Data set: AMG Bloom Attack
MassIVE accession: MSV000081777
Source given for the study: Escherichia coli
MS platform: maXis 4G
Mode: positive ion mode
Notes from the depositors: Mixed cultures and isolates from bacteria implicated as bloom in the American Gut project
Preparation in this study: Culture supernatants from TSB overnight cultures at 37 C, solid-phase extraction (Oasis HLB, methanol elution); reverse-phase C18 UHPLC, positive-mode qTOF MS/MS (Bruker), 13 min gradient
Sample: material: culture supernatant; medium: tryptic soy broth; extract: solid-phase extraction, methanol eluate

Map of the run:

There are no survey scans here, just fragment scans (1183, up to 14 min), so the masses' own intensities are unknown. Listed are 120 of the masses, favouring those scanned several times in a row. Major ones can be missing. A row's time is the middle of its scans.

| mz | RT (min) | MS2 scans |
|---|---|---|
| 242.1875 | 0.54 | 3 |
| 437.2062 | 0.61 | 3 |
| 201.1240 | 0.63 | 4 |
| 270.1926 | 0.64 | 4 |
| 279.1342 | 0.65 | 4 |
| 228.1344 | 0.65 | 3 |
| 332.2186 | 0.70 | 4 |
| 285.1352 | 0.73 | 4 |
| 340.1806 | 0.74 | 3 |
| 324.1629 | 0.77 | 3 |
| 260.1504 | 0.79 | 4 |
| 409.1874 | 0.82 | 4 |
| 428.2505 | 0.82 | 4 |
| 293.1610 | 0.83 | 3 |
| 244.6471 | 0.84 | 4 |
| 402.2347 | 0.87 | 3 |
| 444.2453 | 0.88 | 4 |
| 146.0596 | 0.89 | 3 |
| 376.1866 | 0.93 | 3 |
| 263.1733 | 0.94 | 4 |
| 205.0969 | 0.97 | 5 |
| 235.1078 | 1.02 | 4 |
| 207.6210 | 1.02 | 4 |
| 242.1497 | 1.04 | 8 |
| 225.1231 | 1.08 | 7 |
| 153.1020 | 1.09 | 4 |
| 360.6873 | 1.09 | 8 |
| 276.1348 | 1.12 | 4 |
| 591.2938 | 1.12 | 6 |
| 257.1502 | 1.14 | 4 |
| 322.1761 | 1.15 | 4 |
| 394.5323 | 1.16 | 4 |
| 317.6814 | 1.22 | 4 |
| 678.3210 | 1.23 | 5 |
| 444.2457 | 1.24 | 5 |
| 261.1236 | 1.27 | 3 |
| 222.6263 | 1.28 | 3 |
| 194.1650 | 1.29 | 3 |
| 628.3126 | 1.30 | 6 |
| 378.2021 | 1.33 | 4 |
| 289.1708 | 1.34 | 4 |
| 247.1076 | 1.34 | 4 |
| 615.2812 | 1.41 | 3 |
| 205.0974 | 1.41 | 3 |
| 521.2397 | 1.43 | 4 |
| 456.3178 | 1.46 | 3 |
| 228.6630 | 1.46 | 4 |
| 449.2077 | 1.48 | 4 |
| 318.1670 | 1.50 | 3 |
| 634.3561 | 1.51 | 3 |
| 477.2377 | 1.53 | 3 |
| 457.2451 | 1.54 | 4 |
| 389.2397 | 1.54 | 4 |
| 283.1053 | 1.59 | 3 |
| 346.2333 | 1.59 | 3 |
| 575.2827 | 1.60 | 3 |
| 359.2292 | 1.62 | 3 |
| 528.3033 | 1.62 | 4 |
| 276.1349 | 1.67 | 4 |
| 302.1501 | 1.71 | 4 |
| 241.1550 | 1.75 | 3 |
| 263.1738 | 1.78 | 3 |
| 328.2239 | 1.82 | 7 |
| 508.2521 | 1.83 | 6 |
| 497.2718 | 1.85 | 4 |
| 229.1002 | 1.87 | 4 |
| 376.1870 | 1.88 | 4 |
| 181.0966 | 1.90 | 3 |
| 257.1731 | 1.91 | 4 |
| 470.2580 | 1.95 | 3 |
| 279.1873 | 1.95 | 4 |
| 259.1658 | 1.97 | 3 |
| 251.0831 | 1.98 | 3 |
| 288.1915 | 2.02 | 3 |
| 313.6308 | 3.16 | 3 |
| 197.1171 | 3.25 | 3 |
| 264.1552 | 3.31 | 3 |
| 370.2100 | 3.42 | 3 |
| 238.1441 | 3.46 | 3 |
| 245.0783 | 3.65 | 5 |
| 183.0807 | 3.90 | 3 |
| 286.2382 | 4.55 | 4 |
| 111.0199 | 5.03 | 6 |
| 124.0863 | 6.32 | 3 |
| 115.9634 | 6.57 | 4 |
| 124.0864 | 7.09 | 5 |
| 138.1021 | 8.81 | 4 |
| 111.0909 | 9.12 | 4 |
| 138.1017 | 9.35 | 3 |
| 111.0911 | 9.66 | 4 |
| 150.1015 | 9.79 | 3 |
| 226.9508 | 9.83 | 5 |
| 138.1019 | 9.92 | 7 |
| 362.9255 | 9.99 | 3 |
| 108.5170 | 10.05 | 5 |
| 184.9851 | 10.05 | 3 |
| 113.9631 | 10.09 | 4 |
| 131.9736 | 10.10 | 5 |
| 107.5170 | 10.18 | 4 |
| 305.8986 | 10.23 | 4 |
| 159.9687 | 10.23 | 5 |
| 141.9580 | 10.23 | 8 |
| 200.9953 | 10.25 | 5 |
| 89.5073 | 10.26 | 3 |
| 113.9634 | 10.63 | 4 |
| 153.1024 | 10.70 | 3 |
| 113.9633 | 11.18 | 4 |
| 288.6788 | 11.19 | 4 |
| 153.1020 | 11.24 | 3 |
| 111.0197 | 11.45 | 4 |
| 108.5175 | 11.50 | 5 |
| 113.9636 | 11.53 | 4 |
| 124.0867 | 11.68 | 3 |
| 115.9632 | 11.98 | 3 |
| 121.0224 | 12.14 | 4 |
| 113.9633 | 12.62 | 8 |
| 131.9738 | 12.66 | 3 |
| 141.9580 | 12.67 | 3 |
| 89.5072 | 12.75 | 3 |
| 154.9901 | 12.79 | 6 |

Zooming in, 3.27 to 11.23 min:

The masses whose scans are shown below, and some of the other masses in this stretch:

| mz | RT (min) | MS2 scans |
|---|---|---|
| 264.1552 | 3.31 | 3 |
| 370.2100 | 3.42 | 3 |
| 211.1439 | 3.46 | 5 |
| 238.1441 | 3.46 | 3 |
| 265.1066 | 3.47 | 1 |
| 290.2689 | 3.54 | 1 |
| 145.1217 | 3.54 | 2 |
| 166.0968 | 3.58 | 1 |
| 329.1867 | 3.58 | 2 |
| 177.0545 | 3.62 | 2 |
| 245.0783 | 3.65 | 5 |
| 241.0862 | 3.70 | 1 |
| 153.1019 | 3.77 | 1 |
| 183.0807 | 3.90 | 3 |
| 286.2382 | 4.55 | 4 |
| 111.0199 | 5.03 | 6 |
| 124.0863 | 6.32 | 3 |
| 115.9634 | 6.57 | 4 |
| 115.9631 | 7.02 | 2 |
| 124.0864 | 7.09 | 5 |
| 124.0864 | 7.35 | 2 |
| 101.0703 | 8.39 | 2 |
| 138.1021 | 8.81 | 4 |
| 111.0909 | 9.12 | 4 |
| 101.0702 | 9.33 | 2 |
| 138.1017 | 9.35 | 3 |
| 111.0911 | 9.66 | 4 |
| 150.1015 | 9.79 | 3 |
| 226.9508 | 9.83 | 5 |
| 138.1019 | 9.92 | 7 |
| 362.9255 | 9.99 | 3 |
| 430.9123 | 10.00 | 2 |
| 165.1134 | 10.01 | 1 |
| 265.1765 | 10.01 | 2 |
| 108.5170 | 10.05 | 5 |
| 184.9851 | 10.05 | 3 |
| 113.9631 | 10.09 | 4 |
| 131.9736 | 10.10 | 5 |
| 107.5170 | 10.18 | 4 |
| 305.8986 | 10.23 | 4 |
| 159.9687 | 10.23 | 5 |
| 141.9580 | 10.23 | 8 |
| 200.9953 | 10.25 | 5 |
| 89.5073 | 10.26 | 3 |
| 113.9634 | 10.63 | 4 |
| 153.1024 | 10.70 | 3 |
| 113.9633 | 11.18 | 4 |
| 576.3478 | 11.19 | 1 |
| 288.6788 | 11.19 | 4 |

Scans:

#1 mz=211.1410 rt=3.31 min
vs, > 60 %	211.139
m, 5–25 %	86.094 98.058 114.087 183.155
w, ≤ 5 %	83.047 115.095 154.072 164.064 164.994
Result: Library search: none. No confident formula.

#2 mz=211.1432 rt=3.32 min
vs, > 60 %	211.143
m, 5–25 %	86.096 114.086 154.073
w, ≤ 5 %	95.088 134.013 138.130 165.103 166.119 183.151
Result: The ion is C11H19N2O2+. This scan alone may not settle the call.

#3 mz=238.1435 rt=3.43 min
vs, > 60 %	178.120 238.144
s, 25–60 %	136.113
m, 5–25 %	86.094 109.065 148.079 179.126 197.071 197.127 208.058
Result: Ion C13H20NO3+, likely [M+H]+ of C13H19NO3; structure open. This scan alone may not settle the call. (p = 0.83).
Annotated peaks: 238.144 C13H20NO3+ precursor; 178.120 C11H16NO+ (C2H4O2 lost); 136.113 C9H14N+; 109.065 C7H9O+

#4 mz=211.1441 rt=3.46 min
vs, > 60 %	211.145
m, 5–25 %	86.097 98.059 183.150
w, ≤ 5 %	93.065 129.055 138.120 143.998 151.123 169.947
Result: Tentative composition C11H19N2O2+. (p = 0.82). Likely class: Carboxylic acids and derivatives.
Annotated peaks: 211.145 C11H19N2O2+ precursor; 183.150 C10H19N2O+ (CO lost); 151.123 C9H15N2+ (C2H4O2 lost); 98.059 C5H8NO+; 93.065 C2H9N2O2+; 86.097 C5H12N+

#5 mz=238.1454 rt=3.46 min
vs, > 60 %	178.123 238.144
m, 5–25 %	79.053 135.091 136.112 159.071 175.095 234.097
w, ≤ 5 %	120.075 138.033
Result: Ion C13H20NO3+, likely [M+H]+ of C13H19NO3; structure open. This scan alone may not settle the call. (p = 0.78).
Annotated peaks: 238.144 C13H20NO3+ precursor; 178.123 C11H16NO+ (C2H4O2 lost); 136.112 C9H14N+; 79.053 C6H7+

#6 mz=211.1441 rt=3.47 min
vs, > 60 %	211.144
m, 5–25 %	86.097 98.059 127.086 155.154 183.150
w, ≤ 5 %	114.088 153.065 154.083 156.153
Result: Ion C11H19N2O2+, likely [M+H]+ of C11H18N2O2; structure open. (p = 0.87). Likely class: Carboxylic acids and derivatives.
Annotated peaks: 211.144 C11H19N2O2+ precursor; 183.150 C10H19N2O+ (CO lost); 155.154 C9H19N2+ (C2O2 lost); 153.065 C7H9N2O2+ (C4H10 lost); 127.086 C6H11N2O+ (C5H8O lost); 98.059 C5H8NO+; 86.097 C5H12N+
Possible structures for C11H18N2O2 [M+H]+ (probability): 34% Cyclo(proline-leucine), CC(C)CC1NC(=O)C2CCCN2C1=O; 4% CCCCC1NC(=O)C2CCCN2C1=O; 62% other

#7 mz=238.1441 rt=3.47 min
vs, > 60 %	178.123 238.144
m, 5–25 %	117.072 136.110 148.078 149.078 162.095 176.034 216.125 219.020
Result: Tentative composition C13H20NO3+. (p = 0.60).
Annotated peaks: 238.144 C13H20NO3+ precursor; 178.123 C11H16NO+ (C2H4O2 lost)

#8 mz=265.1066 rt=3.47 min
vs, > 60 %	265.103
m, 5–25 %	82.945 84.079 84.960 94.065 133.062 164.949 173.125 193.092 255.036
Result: Tentative composition C12H18NaO5+. Another ion of the same compound would help confirm this.

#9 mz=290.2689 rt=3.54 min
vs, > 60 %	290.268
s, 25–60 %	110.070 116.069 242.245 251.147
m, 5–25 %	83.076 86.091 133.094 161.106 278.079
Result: Tentative composition C16H36NO3+. This scan alone may not settle the call. Some main peaks are unassigned, so the spectrum may be mixed.

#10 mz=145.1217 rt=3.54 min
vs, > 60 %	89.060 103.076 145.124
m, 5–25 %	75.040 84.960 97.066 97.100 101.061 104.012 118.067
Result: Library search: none. Formula candidates: C8H17O2+ 0.23. Low-mass fragments fit 97.100 C7H13+, 89.060 C4H9O2+. Possible markers: 89.060 (polyethylene glycol unit).

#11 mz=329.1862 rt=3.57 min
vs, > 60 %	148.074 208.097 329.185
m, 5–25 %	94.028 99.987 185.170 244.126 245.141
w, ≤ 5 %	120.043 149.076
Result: Tentative composition C19H25N2O3+. (p = 0.67).
Annotated peaks: 329.185 C19H25N2O3+ precursor; 208.097 C11H14NO3+; 148.074 C9H10NO+; 120.043 C7H6NO+; 94.028 C5H4NO+

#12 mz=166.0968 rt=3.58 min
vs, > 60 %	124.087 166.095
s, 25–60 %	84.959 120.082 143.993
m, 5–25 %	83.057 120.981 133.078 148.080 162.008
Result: Tentative composition C8H12N3O+. This scan alone may not settle the call.

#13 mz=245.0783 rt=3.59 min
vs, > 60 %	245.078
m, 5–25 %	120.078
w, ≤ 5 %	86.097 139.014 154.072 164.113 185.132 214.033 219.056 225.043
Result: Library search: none. No confident formula. Low-mass fragments fit 86.097 C5H12N+. Possible markers: 86.097 (leucine or isoleucine immonium).

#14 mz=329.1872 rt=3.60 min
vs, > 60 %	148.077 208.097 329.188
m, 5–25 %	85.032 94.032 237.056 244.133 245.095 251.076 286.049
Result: Ion C19H25N2O3+, likely [M+H]+ of C19H24N2O3; structure open. This scan alone may not settle the call. (p = 0.77).
Annotated peaks: 329.188 C19H25N2O3+ precursor; 244.133 C15H18NO2+ (C4H7NO lost); 208.097 C11H14NO3+; 148.077 C9H10NO+

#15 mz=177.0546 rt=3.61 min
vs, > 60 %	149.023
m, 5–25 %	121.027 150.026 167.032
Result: The ion is C10H9O3+. (p = 0.99). Likely class: Benzene and substituted derivatives.
Annotated peaks: 149.023 C8H5O3+ (C2H4 lost); 121.027 C7H5O2+ (C3H4O lost)

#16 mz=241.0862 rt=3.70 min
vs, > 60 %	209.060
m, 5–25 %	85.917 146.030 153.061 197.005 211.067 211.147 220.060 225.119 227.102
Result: Tentative composition C15H13O3+. (p = 0.81).
Annotated peaks: 209.060 C14H9O2+ (CH4O lost)
Possible structures for C15H12O3 [M+H]+ (probability): 38% Methyl 2-benzoylbenzoate, COC(=O)c1ccccc1C(=O)c1ccccc1; 3% methyl (E)-3-(4-formylnaphthalen-2-yl)prop-2-enoate, COC(=O)C=Cc1cc(C=O)c2ccccc2c1; 59% other

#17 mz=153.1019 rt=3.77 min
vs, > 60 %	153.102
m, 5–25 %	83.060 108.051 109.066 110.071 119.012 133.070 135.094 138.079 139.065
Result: The ion is C8H13N2O+. This scan alone may not settle the call.

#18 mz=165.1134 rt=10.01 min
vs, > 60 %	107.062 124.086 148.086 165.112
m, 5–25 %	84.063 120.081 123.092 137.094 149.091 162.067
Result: The ion is C8H13N4+. (p = 1.00).
Annotated peaks: 165.112 C8H13N4+ precursor; 148.086 C8H10N3+ (NH3 lost); 124.086 C6H10N3+ (C2H3N lost); 123.092 C7H11N2+ (CH2N2 lost); 107.062 C6H7N2+ (C2H6N2 lost)

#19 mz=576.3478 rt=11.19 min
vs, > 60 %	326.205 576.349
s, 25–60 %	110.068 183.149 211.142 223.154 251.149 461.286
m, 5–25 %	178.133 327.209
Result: Ion C28H46N7O6+, likely [M+H]+ of C28H45N7O6; structure open. (p = 0.94). Likely class: Polypeptides.
Annotated peaks: 576.349 C28H46N7O6+ precursor; 183.149 C10H19N2O+; 178.133 C10H16N3+
Possible structures for C28H45N7O6 [M+H]+ (probability): 13% CC(C)CC(NC(=O)C1CCCN1C(=O)C(CC(C)C)NC(=O)C(N)Cc1cnc[nH]1)C(=O)N1CCCC1C(=O)O; 4% CCC(C)C(NC(=O)C1CCCN1C(=O)C(NC(=O)C(N)Cc1cnc[nH]1)C(C)CC)C(=O)N1CCCC1C(=O)O (in silico); 3% CCC(C)C(NC(=O)C(N)Cc1cnc[nH]1)C(=O)N1CCCC1C(=O)NC(CC(C)C)C(=O)N1CCCC1C(=O)O (in silico); 80% other

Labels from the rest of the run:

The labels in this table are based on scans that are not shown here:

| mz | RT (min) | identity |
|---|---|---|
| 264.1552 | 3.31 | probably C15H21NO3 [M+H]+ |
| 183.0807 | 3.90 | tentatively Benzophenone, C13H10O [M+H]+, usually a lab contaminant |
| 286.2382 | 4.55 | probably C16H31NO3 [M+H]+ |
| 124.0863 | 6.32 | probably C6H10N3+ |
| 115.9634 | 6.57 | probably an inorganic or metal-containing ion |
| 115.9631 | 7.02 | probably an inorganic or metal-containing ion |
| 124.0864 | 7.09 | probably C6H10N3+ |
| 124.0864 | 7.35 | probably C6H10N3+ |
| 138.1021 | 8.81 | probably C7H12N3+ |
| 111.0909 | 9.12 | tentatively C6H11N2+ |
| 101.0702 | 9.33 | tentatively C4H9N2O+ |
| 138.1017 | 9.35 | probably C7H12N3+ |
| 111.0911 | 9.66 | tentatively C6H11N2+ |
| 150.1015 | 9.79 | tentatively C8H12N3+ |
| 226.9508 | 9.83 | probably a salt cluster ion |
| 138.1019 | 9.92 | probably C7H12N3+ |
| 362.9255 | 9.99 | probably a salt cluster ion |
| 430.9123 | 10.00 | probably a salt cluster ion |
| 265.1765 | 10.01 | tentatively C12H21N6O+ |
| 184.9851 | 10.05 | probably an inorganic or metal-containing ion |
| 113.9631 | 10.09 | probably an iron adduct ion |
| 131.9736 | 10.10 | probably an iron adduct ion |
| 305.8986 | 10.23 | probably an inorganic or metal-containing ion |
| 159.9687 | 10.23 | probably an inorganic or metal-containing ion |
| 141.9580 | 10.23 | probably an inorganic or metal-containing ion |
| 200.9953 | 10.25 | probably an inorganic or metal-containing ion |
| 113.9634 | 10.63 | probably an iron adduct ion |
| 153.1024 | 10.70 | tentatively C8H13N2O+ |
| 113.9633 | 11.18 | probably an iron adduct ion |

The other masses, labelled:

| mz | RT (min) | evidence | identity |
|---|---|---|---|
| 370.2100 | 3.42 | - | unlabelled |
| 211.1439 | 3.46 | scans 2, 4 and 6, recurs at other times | probably C11H18N2O2 [M+H]+ (perhaps background, or a peak's tail) |
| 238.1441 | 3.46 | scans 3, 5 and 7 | probably C13H19NO3 [M+H]+ |
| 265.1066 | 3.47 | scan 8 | tentatively C12H18NaO5+ |
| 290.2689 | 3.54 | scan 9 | tentatively C16H36NO3+ (the spectrum may be mixed) |
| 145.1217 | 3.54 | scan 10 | unlabelled |
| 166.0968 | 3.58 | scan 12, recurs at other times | tentatively C8H12N3O+ (perhaps background, or a peak's tail) |
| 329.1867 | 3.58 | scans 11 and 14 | probably C19H24N2O3 [M+H]+ |
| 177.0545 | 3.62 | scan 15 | C10H9O3+ |
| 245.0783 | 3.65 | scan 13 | unlabelled |
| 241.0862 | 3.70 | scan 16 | tentatively C15H13O3+ |
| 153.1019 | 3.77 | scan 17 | probably C8H13N2O+ |
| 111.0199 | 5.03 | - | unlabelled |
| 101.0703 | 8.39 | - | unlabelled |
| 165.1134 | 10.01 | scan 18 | C8H13N4+ |
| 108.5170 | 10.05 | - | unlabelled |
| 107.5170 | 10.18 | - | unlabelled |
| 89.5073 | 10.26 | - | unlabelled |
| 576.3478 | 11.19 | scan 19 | probably C28H45N7O6 [M+H]+ |
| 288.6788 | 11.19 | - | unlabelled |